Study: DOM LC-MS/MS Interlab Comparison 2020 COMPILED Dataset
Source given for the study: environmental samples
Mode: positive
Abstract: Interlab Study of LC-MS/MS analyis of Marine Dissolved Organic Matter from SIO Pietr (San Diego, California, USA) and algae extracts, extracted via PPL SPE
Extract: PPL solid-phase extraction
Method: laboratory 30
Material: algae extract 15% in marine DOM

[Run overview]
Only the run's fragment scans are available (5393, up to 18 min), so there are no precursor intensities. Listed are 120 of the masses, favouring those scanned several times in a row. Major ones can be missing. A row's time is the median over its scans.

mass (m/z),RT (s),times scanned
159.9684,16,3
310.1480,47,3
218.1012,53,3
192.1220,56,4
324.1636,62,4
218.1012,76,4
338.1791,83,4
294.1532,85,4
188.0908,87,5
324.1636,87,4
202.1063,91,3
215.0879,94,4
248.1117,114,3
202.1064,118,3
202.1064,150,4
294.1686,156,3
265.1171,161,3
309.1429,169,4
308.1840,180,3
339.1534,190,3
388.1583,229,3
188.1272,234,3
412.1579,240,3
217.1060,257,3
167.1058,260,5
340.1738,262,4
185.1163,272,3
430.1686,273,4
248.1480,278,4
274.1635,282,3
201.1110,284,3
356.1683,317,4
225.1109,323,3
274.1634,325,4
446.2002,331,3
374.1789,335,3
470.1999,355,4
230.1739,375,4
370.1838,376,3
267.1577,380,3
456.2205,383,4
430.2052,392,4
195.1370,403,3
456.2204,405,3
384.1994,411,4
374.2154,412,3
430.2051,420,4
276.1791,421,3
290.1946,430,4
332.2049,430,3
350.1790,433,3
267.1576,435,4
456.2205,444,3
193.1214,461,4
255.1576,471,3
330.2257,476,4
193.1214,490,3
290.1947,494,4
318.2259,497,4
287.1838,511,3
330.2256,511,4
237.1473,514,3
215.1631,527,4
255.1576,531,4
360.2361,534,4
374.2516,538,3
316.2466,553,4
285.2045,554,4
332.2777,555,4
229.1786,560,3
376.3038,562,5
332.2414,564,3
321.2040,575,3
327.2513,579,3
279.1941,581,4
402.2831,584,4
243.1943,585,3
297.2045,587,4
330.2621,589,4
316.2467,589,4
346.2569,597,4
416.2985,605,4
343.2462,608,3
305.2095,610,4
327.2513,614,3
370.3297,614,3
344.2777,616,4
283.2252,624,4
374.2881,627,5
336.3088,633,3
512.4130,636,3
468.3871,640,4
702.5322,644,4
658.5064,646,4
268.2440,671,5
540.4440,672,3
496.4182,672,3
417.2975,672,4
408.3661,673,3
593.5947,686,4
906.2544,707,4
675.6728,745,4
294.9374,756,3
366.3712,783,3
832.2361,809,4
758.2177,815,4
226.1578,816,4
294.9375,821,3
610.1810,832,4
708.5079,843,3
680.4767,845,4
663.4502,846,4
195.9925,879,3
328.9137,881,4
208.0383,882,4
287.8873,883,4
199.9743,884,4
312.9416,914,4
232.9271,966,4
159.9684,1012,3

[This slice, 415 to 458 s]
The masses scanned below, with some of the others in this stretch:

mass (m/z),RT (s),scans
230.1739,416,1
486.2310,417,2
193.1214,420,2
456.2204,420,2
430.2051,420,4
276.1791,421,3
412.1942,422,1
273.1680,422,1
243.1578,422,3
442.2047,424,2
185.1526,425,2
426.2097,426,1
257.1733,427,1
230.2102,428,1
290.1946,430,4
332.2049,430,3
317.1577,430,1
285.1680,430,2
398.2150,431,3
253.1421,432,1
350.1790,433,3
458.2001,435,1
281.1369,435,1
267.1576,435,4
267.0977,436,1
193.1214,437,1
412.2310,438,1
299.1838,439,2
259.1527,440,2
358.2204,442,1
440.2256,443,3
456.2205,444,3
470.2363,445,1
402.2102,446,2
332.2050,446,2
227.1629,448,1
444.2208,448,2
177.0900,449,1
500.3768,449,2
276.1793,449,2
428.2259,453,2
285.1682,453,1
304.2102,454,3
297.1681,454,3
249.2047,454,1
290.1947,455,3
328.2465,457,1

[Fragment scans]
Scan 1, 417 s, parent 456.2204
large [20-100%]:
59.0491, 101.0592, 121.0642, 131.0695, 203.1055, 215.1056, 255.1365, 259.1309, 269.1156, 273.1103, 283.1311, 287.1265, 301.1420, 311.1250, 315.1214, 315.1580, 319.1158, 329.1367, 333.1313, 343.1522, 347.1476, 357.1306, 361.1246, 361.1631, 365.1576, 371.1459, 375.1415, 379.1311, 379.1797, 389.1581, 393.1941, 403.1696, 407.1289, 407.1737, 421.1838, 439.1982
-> Likely formula C22H30O9 ([M+NH4]+, ion C22H34NO9+).
Annotated peaks:
- 59.0491 C3H7O+
- 101.0592 C5H9O2+
- 121.0642 C8H9O+
- 131.0695 C6H11O3+
- 203.1055 C13H15O2+
- 215.1056 C14H15O2+
- 259.1309 C16H19O3+ loss of C6H15NO6
- 315.1580 C19H23O4+
- 329.1367 C19H21O5+
- 343.1522 C20H23O5+
- 347.1476 C19H23O6+
- 357.1306 C20H21O6+
- 361.1631 C20H25O6+
- 365.1576 C19H25O7+ loss of C3H9NO2
- 371.1459 C21H23O6+
- 375.1415 C20H23O7+
- 389.1581 C21H25O7+
- 421.1838 C22H29O8+ loss of H2O + NH3

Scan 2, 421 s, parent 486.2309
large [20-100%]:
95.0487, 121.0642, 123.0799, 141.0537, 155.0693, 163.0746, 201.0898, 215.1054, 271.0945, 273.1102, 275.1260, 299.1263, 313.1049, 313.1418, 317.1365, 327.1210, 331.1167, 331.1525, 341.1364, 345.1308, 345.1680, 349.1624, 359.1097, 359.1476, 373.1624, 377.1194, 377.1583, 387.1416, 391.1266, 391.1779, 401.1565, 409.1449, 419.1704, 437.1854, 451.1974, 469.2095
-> Likely formula C23H32O10 ([M+NH4]+, ion C23H36NO10+).

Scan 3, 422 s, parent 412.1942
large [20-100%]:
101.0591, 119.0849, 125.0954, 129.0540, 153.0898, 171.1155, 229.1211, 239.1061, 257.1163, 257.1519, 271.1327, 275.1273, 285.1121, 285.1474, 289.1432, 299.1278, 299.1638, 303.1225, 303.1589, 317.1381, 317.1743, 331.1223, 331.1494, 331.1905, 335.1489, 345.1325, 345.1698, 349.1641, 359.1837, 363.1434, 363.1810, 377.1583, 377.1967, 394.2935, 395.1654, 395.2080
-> Likely formula C20H26O8 ([M+NH4]+, ion C20H30NO8+).

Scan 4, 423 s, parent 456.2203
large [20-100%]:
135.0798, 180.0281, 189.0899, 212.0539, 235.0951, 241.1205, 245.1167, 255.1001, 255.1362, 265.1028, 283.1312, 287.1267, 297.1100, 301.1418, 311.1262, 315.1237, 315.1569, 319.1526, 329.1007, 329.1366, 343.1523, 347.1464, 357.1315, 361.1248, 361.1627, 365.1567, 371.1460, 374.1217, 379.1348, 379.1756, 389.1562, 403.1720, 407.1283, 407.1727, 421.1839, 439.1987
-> The ion is C22H34NO9+.
Annotated peaks:
- 135.0798 C9H11O+
- 180.0281 C8H6NO4+
- 189.0899 C12H13O2+
- 212.0539 C9H10NO5+
- 235.0951 C13H15O4+
- 241.1205 C16H17O2+
- 245.1167 C15H17O3+
- 311.1262 C19H19O4+
- 315.1569 C19H23O4+
- 319.1526 C18H23O5+ loss of C4H11NO4
- 329.1366 C19H21O5+
- 343.1523 C20H23O5+
- 347.1464 C19H23O6+
- 357.1315 C20H21O6+
- 361.1627 C20H25O6+
- 365.1567 C19H25O7+ loss of C3H9NO2
- 371.1460 C21H23O6+
- 389.1562 C21H25O7+
- 403.1720 C22H27O7+ loss of 2 H2O + NH3
- 421.1839 C22H29O8+ loss of H2O + NH3

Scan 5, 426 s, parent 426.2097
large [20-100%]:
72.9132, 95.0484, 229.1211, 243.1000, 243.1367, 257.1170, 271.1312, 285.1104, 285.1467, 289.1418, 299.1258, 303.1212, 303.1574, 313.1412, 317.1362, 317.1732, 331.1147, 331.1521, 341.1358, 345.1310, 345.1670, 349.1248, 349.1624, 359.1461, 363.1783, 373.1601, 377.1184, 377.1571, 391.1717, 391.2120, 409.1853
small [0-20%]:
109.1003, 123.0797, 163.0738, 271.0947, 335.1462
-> Likely formula C21H28O8 ([M+NH4]+, ion C21H32NO8+).
Annotated peaks:
- 95.0484 C6H7O+
- 109.1003 C8H13+
- 123.0797 C8H11O+
- 163.0738 C10H11O2+
- 229.1211 C15H17O2+ loss of C6H15NO6
- 243.1367 C16H19O2+ loss of C5H13NO6
- 285.1467 C18H21O3+
- 289.1418 C17H21O4+ loss of C4H11NO4
- 299.1258 C18H19O4+
- 303.1574 C18H23O4+ loss of C3H9NO4
- 313.1412 C19H21O4+
- 317.1362 C18H21O5+
- 317.1732 C19H25O4+ loss of C2H7NO4
- 331.1521 C19H23O5+
- 335.1462 C18H23O6+ loss of C3H9NO2
- 341.1358 C20H21O5+
- 345.1310 C19H21O6+
- 345.1670 C20H25O5+
- 349.1624 C19H25O6+ loss of C2H7NO2
- 359.1461 C20H23O6+
- 363.1783 C20H27O6+ loss of CH5NO2
- 377.1571 C20H25O7+

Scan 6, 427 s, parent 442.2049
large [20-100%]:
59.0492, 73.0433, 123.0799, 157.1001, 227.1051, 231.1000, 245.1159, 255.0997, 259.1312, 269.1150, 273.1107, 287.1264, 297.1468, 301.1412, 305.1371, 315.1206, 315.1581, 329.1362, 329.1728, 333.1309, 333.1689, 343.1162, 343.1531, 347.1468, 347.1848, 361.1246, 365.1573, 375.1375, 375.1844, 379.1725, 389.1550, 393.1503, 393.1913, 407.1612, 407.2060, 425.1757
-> Likely formula C21H28O9 ([M+NH4]+, ion C21H32NO9+).
Annotated peaks:
- 59.0492 C3H7O+
- 123.0799 C8H11O+
- 157.1001 C12H13+
- 227.1051 C15H15O2+
- 231.1000 C14H15O3+
- 245.1159 C15H17O3+ loss of C6H15NO6
- 259.1312 C16H19O3+ loss of C5H13NO6
- 297.1468 C19H21O3+
- 301.1412 C18H21O4+
- 305.1371 C17H21O5+ loss of C4H11NO4
- 315.1206 C18H19O5+
- 315.1581 C19H23O4+
- 329.1362 C19H21O5+
- 329.1728 C20H25O4+
- 333.1309 C18H21O6+
- 343.1162 C19H19O6+
- 343.1531 C20H23O5+
- 347.1468 C19H23O6+
- 365.1573 C19H25O7+ loss of C2H7NO2
- 379.1725 C20H27O7+ loss of CH5NO2

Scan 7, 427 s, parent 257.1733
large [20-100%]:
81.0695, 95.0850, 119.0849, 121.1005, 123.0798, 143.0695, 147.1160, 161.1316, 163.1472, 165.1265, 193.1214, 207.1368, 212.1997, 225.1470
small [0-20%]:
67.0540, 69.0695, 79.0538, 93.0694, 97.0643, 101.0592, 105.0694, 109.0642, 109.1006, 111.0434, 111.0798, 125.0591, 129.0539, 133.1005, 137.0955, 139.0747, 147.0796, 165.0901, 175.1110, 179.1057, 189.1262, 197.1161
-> Likely formula C14H24O4 ([M+H]+, ion C14H25O4+).
Annotated peaks:
- 67.0540 C5H7+ loss of C9H18O4
- 69.0695 C5H9+ loss of C9H16O4
- 79.0538 C6H7+ loss of C8H18O4
- 81.0695 C6H9+ loss of C8H16O4
- 93.0694 C7H9+ loss of C7H16O4
- 95.0850 C7H11+ loss of C7H14O4
- 97.0643 C6H9O+ loss of C8H16O3
- 101.0592 C5H9O2+ loss of C9H16O2
- 105.0694 C8H9+
- 109.0642 C7H9O+ loss of C7H16O3
- 109.1006 C8H13+ loss of C6H12O4
- 111.0434 C6H7O2+ loss of C8H18O2
- 111.0798 C7H11O+ loss of C7H14O3
- 119.0849 C9H11+
- 121.1005 C9H13+ loss of C5H12O4
- 123.0798 C8H11O+ loss of C6H14O3
- 125.0591 C7H9O2+ loss of C7H16O2
- 129.0539 C6H9O3+ loss of C8H16O
- 133.1005 C10H13+
- 137.0955 C9H13O+ loss of C5H12O3
- 139.0747 C8H11O2+ loss of C6H14O2
- 143.0695 C7H11O3+ loss of C7H14O
- 147.1160 C11H15+
- 161.1316 C12H17+
- 163.1472 C12H19+ loss of C2H6O4
- 165.1265 C11H17O+ loss of C3H8O3
- 175.1110 C12H15O+
- 179.1057 C11H15O2+
- 189.1262 C13H17O+
- 193.1214 C12H17O2+
- 197.1161 C11H17O3+ loss of C3H8O
- 207.1368 C13H19O2+
- 225.1470 C13H21O3+ loss of CH4O

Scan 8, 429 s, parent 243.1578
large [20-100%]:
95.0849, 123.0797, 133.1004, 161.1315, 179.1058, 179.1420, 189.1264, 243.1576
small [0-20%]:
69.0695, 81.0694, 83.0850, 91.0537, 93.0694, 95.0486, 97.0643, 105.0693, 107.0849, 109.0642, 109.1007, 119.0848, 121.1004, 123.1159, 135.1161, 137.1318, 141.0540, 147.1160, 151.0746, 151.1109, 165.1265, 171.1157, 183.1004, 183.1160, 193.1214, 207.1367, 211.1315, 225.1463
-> Likely formula C13H22O4 ([M+H]+, ion C13H23O4+).
Annotated peaks:
- 69.0695 C5H9+ loss of C8H14O4
- 81.0694 C6H9+ loss of C7H14O4
- 83.0850 C6H11+ loss of C7H12O4
- 91.0537 C7H7+
- 93.0694 C7H9+ loss of C6H14O4
- 95.0486 C6H7O+ loss of C7H16O3
- 95.0849 C7H11+ loss of C6H12O4
- 97.0643 C6H9O+ loss of C7H14O3
- 105.0693 C8H9+
- 107.0849 C8H11+ loss of C5H12O4
- 109.0642 C7H9O+ loss of C6H14O3
- 109.1007 C8H13+ loss of C5H10O4
- 119.0848 C9H11+
- 121.1004 C9H13+ loss of C4H10O4
- 123.0797 C8H11O+ loss of C5H12O3
- 123.1159 C9H15+ loss of C4H8O4
- 133.1004 C10H13+
- 135.1161 C10H15+ loss of C3H8O4
- 137.1318 C10H17+ loss of C3H6O4
- 141.0540 C7H9O3+ loss of C6H14O
- 147.1160 C11H15+
- 151.1109 C10H15O+ loss of C3H8O3
- 161.1315 C12H17+
- 165.1265 C11H17O+ loss of C2H6O3
- 171.1157 C13H15+
- 179.1058 C11H15O2+
- 179.1420 C12H19O+ loss of CH2O2 + H2O
- 183.1004 C10H15O3+ loss of C3H8O
- 189.1264 C13H17O+ loss of 3 H2O
- 193.1214 C12H17O2+
- 207.1367 C13H19O2+ loss of 2 H2O
- 211.1315 C12H19O3+ loss of CH4O
- 225.1463 C13H21O3+ loss of H2O
- 243.1576 precursor

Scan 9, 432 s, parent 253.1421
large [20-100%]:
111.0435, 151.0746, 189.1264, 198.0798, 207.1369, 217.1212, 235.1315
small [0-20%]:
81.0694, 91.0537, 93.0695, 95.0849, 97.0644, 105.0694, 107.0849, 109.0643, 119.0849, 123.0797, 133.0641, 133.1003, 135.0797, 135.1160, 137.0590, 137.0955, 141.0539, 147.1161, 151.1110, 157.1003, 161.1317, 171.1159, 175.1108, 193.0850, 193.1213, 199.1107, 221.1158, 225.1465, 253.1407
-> Likely formula C14H20O4 ([M+H]+, ion C14H21O4+).
Annotated peaks:
- 81.0694 C6H9+ loss of C8H12O4
- 91.0537 C7H7+ loss of C7H14O4
- 93.0695 C7H9+ loss of C7H12O4
- 95.0849 C7H11+ loss of C7H10O4
- 97.0644 C6H9O+ loss of C8H12O3
- 105.0694 C8H9+ loss of C6H12O4
- 107.0849 C8H11+ loss of C6H10O4
- 109.0643 C7H9O+ loss of C7H12O3
- 111.0435 C6H7O2+ loss of C8H14O2
- 119.0849 C9H11+ loss of C5H10O4
- 123.0797 C8H11O+ loss of C6H10O3
- 133.0641 C9H9O+ loss of C5H12O3
- 133.1003 C10H13+ loss of C4H8O4
- 135.0797 C9H11O+ loss of C5H10O3
- 135.1160 C10H15+ loss of C4H6O4
- 137.0590 C8H9O2+ loss of C6H12O2
- 137.0955 C9H13O+ loss of C5H8O3
- 141.0539 C7H9O3+ loss of C7H12O
- 147.1161 C11H15+ loss of C3H6O4
- 151.0746 C9H11O2+ loss of C5H10O2
- 151.1110 C10H15O+ loss of C4H6O3
- 157.1003 C12H13+
- 161.1317 C12H17+ loss of C2H4O4
- 171.1159 C13H15+
- 175.1108 C12H15O+ loss of C2H6O3
- 189.1264 C13H17O+ loss of CH2O2 + H2O
- 193.0850 C11H13O3+ loss of C3H8O
- 193.1213 C12H17O2+ loss of C2H4O2
- 199.1107 C14H15O+ loss of 3 H2O
- 207.1369 C13H19O2+ loss of CH2O2
- 217.1212 C14H17O2+ loss of 2 H2O
- 221.1158 C13H17O3+ loss of CH4O
- 225.1465 C13H21O3+ loss of CO
- 235.1315 C14H19O3+ loss of H2O
- 253.1407 precursor

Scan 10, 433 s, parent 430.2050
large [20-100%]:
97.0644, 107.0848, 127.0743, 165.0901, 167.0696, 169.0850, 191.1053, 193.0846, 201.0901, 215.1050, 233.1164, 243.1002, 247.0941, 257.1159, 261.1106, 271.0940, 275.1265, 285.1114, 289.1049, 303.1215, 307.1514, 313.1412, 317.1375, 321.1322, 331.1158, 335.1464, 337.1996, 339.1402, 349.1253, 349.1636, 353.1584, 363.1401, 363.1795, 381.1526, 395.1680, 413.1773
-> Likely formula C20H28O9 ([M+NH4]+, ion C20H32NO9+).
Annotated peaks:
- 97.0644 C6H9O+
- 107.0848 C8H11+
- 127.0743 C7H11O2+
- 165.0901 C10H13O2+
- 167.0696 C9H11O3+
- 169.0850 C9H13O3+
- 191.1053 C12H15O2+
- 193.0846 C11H13O3+
- 201.0901 C13H13O2+
- 215.1050 C14H15O2+
- 233.1164 C14H17O3+ loss of C6H15NO6
- 285.1114 C17H17O4+
- 303.1215 C17H19O5+
- 307.1514 C17H23O5+ loss of C3H9NO4
- 313.1412 C19H21O4+
- 317.1375 C18H21O5+
- 321.1322 C17H21O6+
- 331.1158 C18H19O6+
- 335.1464 C18H23O6+
- 337.1996 C19H29O5+ loss of CH3NO4
- 349.1253 C18H21O7+
- 349.1636 C19H25O6+
- 353.1584 C18H25O7+ loss of C2H7NO2
- 381.1526 C19H25O8+
- 395.1680 C20H27O8+ loss of H2O + NH3
- 413.1773 C20H29O9+ loss of NH3

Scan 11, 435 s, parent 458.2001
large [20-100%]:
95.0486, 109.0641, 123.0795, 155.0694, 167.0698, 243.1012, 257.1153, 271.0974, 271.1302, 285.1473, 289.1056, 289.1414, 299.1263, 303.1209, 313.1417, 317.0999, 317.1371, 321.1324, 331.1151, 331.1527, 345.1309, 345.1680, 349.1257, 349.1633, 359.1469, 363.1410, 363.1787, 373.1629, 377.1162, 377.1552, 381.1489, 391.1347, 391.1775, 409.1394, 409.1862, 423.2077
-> Likely formula C21H28O10 ([M+NH4]+, ion C21H32NO10+).
Annotated peaks:
- 95.0486 C6H7O+
- 109.0641 C7H9O+
- 123.0795 C8H11O+
- 155.0694 C8H11O3+
- 167.0698 C9H11O3+
- 285.1473 C18H21O3+
- 289.1414 C17H21O4+ loss of C4H11NO6
- 299.1263 C18H19O4+
- 313.1417 C19H21O4+
- 317.1371 C18H21O5+
- 321.1324 C17H21O6+ loss of C4H11NO4
- 331.1151 C18H19O6+
- 331.1527 C19H23O5+
- 345.1309 C19H21O6+
- 345.1680 C20H25O5+
- 349.1257 C18H21O7+
- 349.1633 C19H25O6+ loss of C2H7NO4
- 359.1469 C20H23O6+
- 363.1410 C19H23O7+
- 363.1787 C20H27O6+ loss of CH5NO4

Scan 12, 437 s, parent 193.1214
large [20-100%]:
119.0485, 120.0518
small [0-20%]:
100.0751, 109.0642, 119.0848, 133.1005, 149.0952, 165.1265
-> The ion is C12H17O2+.

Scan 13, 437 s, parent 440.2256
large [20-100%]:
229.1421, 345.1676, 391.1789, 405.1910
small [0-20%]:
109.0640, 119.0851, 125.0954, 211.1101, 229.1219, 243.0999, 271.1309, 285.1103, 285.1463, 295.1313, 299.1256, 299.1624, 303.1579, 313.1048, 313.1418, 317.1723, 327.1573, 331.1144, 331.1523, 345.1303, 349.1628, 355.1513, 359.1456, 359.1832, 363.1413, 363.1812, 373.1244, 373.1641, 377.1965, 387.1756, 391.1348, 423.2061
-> Likely formula C22H30O8 ([M+NH4]+, ion C22H34NO8+).
Annotated peaks:
- 109.0640 C7H9O+
- 119.0851 C9H11+
- 125.0954 C8H13O+
- 211.1101 C15H15O+
- 229.1219 C15H17O2+
- 229.1421 C12H21O4+
- 295.1313 C19H19O3+
- 299.1624 C19H23O3+
- 303.1579 C18H23O4+ loss of C4H11NO4
- 313.1418 C19H21O4+
- 317.1723 C19H25O4+ loss of C3H9NO4
- 327.1573 C20H23O4+
- 331.1523 C19H23O5+
- 345.1676 C20H25O5+
- 349.1628 C19H25O6+ loss of C3H9NO2
- 355.1513 C21H23O5+
- 359.1832 C21H27O5+
- 363.1413 C19H23O7+

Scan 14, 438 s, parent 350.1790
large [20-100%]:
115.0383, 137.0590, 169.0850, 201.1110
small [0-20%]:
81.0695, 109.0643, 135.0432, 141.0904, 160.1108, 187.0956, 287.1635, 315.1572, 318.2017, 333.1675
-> Likely formula C15H24O8 ([M+NH4]+, ion C15H28NO8+).
Ranked candidates for C15H24O8 [M+NH4]+:
- COC(=O)C(C(=O)OC)C(CC(C)C)C(C(=O)OC)C(=O)OC: 0.13
- something else: 0.87
Annotated peaks:
- 81.0695 C6H9+
- 109.0643 C7H9O+
- 115.0383 C5H7O3+
- 135.0432 C8H7O2+
- 137.0590 C8H9O2+
- 141.0904 C8H13O2+
- 160.1108 C11H14N+
- 169.0850 C9H13O3+ loss of C6H15NO5
- 187.0956 C9H15O4+ loss of C6H13NO4
- 201.1110 C10H17O4+ loss of C5H11NO4

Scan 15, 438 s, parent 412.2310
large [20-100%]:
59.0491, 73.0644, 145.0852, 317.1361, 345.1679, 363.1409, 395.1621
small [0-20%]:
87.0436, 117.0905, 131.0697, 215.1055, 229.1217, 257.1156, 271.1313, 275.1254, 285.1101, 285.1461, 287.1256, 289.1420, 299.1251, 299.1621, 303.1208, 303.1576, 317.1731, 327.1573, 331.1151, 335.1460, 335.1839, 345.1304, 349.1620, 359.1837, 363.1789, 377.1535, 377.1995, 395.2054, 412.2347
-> Likely formula C21H30O7 ([M+NH4]+, ion C21H34NO7+).
Annotated peaks:
- 59.0491 C3H7O+
- 73.0644 C4H9O+
- 87.0436 C4H7O2+
- 117.0905 C6H13O2+
- 131.0697 C6H11O3+
- 145.0852 C7H13O3+
- 215.1055 C14H15O2+
- 285.1461 C18H21O3+
- 299.1621 C19H23O3+
- 303.1576 C18H23O4+
- 317.1361 C18H21O5+
- 317.1731 C19H25O4+
- 327.1573 C20H23O4+
- 335.1839 C19H27O5+ loss of C2H7NO2
- 345.1679 C20H25O5+
- 349.1620 C19H25O6+
- 359.1837 C21H27O5+ loss of 2 H2O + NH3
- 363.1789 C20H27O6+
- 395.2054 C21H31O7+ loss of NH3
- 412.2347 precursor

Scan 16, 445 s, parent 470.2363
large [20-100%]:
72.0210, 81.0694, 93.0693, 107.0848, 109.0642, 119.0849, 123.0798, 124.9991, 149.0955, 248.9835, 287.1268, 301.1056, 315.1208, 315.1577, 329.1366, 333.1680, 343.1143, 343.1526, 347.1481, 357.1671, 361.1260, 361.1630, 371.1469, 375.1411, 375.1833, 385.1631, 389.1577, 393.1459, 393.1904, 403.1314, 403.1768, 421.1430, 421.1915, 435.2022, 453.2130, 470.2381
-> Likely formula C23H32O9 ([M+NH4]+, ion C23H36NO9+).
Annotated peaks:
- 81.0694 C6H9+
- 93.0693 C7H9+
- 107.0848 C8H11+
- 109.0642 C7H9O+
- 119.0849 C9H11+
- 123.0798 C8H11O+
- 149.0955 C10H13O+
- 333.1680 C19H25O5+ loss of C4H11NO4
- 343.1526 C20H23O5+
- 357.1671 C21H25O5+
- 361.1630 C20H25O6+
- 371.1469 C21H23O6+
- 375.1411 C20H23O7+
- 385.1631 C22H25O6+
- 389.1577 C21H25O7+
- 470.2381 precursor

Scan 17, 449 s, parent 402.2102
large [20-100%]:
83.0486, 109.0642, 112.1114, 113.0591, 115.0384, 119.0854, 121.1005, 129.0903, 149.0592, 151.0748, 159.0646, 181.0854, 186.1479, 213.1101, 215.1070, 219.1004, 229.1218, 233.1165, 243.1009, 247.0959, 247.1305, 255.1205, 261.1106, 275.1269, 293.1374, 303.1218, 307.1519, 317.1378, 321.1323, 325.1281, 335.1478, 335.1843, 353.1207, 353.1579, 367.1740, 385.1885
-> The ion is C19H32NO8+.
Annotated peaks:
- 83.0486 C5H7O+
- 109.0642 C7H9O+
- 113.0591 C6H9O2+
- 115.0384 C5H7O3+
- 119.0854 C9H11+
- 121.1005 C9H13+
- 129.0903 C7H13O2+
- 149.0592 C9H9O2+
- 151.0748 C9H11O2+
- 159.0646 C7H11O4+
- 181.0854 C10H13O3+
- 186.1479 C10H20NO2+
- 213.1101 C11H17O4+ loss of C8H15NO4
- 219.1004 C13H15O3+
- 255.1205 C13H19O5+ loss of C6H13NO3
- 275.1269 C16H19O4+
- 293.1374 C16H21O5+
- 303.1218 C17H19O5+
- 307.1519 C17H23O5+
- 321.1323 C17H21O6+
- 335.1478 C18H23O6+
- 353.1579 C18H25O7+
- 367.1740 C19H27O7+ loss of H2O + NH3

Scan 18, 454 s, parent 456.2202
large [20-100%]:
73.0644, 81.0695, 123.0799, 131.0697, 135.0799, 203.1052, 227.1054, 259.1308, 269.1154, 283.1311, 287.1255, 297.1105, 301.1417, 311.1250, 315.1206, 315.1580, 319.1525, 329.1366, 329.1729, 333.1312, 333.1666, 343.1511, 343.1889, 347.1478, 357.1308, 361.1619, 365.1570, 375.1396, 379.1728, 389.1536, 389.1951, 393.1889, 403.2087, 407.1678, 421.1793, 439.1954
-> Likely formula C22H30O9 ([M+NH4]+, ion C22H34NO9+).
Annotated peaks:
- 73.0644 C4H9O+
- 81.0695 C6H9+
- 123.0799 C8H11O+
- 131.0697 C6H11O3+
- 135.0799 C9H11O+
- 203.1052 C13H15O2+
- 227.1054 C15H15O2+
- 259.1308 C16H19O3+ loss of C6H15NO6
- 315.1580 C19H23O4+
- 319.1525 C18H23O5+ loss of C4H11NO4
- 329.1366 C19H21O5+
- 329.1729 C20H25O4+
- 343.1889 C21H27O4+
- 347.1478 C19H23O6+
- 357.1308 C20H21O6+
- 361.1619 C20H25O6+
- 365.1570 C19H25O7+ loss of C3H9NO2
- 379.1728 C20H27O7+ loss of C2H7NO2
- 393.1889 C21H29O7+ loss of CH5NO2
- 407.1678 C21H27O8+

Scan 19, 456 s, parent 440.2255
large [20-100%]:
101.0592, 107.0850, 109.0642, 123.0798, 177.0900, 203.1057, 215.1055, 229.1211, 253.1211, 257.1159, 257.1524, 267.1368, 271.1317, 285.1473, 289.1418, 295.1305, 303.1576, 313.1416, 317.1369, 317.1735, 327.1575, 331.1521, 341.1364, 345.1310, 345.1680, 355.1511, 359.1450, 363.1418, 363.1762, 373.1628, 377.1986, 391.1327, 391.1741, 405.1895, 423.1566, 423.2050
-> Likely formula C22H30O8 ([M+NH4]+, ion C22H34NO8+).
Annotated peaks:
- 101.0592 C5H9O2+
- 107.0850 C8H11+
- 109.0642 C7H9O+
- 123.0798 C8H11O+
- 177.0900 C11H13O2+
- 203.1057 C13H15O2+
- 215.1055 C14H15O2+
- 229.1211 C15H17O2+
- 257.1524 C17H21O2+ loss of C5H13NO6
- 289.1418 C17H21O4+ loss of C5H13NO4
- 295.1305 C19H19O3+
- 303.1576 C18H23O4+ loss of C4H11NO4
- 313.1416 C19H21O4+
- 317.1735 C19H25O4+ loss of C3H9NO4
- 327.1575 C20H23O4+
- 331.1521 C19H23O5+
- 341.1364 C20H21O5+
- 345.1310 C19H21O6+
- 345.1680 C20H25O5+
- 355.1511 C21H23O5+
- 363.1418 C19H23O7+
- 373.1628 C21H25O6+
- 391.1741 C21H27O7+
- 405.1895 C22H29O7+ loss of H2O + NH3

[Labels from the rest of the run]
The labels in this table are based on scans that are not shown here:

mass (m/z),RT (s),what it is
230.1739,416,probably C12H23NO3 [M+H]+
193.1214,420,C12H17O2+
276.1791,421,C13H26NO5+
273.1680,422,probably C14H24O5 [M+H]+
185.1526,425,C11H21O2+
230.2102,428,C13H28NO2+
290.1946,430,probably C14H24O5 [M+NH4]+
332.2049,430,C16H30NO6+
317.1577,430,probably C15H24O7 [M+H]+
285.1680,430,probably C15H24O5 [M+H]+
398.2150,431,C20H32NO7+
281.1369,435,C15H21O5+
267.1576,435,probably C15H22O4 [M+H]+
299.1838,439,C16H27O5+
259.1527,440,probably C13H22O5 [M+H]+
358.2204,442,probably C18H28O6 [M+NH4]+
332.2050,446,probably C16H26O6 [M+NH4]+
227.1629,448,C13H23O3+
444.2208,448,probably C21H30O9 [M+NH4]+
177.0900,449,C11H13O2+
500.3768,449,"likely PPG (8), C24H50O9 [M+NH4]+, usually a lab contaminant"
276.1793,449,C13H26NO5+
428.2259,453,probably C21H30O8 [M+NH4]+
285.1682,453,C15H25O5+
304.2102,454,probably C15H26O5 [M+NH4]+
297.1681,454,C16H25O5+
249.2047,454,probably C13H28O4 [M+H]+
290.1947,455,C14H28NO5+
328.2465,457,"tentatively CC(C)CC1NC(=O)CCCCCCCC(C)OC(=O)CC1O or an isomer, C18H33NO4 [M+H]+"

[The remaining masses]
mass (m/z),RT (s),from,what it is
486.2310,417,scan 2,probably C23H32O10 [M+NH4]+
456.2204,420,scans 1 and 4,probably C22H30O9 [M+NH4]+
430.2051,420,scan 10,probably C20H28O9 [M+NH4]+
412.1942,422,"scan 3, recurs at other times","probably C20H26O8 [M+NH4]+ (perhaps background, or a peak's tail)"
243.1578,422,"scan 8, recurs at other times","probably C13H22O4 [M+H]+ (perhaps background, or a peak's tail)"
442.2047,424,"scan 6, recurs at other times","probably C21H28O9 [M+NH4]+ (perhaps background, or a peak's tail)"
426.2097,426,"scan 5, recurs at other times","probably C21H28O8 [M+NH4]+ (perhaps background, or a peak's tail)"
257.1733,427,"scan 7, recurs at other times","probably C14H24O4 [M+H]+ (perhaps background, or a peak's tail)"
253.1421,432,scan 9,probably C14H20O4 [M+H]+
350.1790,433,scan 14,probably C15H24O8 [M+NH4]+
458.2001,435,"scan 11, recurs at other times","probably C21H28O10 [M+NH4]+ (perhaps background, or a peak's tail)"
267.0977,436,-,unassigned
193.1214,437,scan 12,probably C12H17O2+
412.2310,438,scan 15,probably C21H30O7 [M+NH4]+
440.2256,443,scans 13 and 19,probably C22H30O8 [M+NH4]+
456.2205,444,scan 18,probably C22H30O9 [M+NH4]+
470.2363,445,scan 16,probably C23H32O9 [M+NH4]+
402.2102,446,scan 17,C19H32NO8+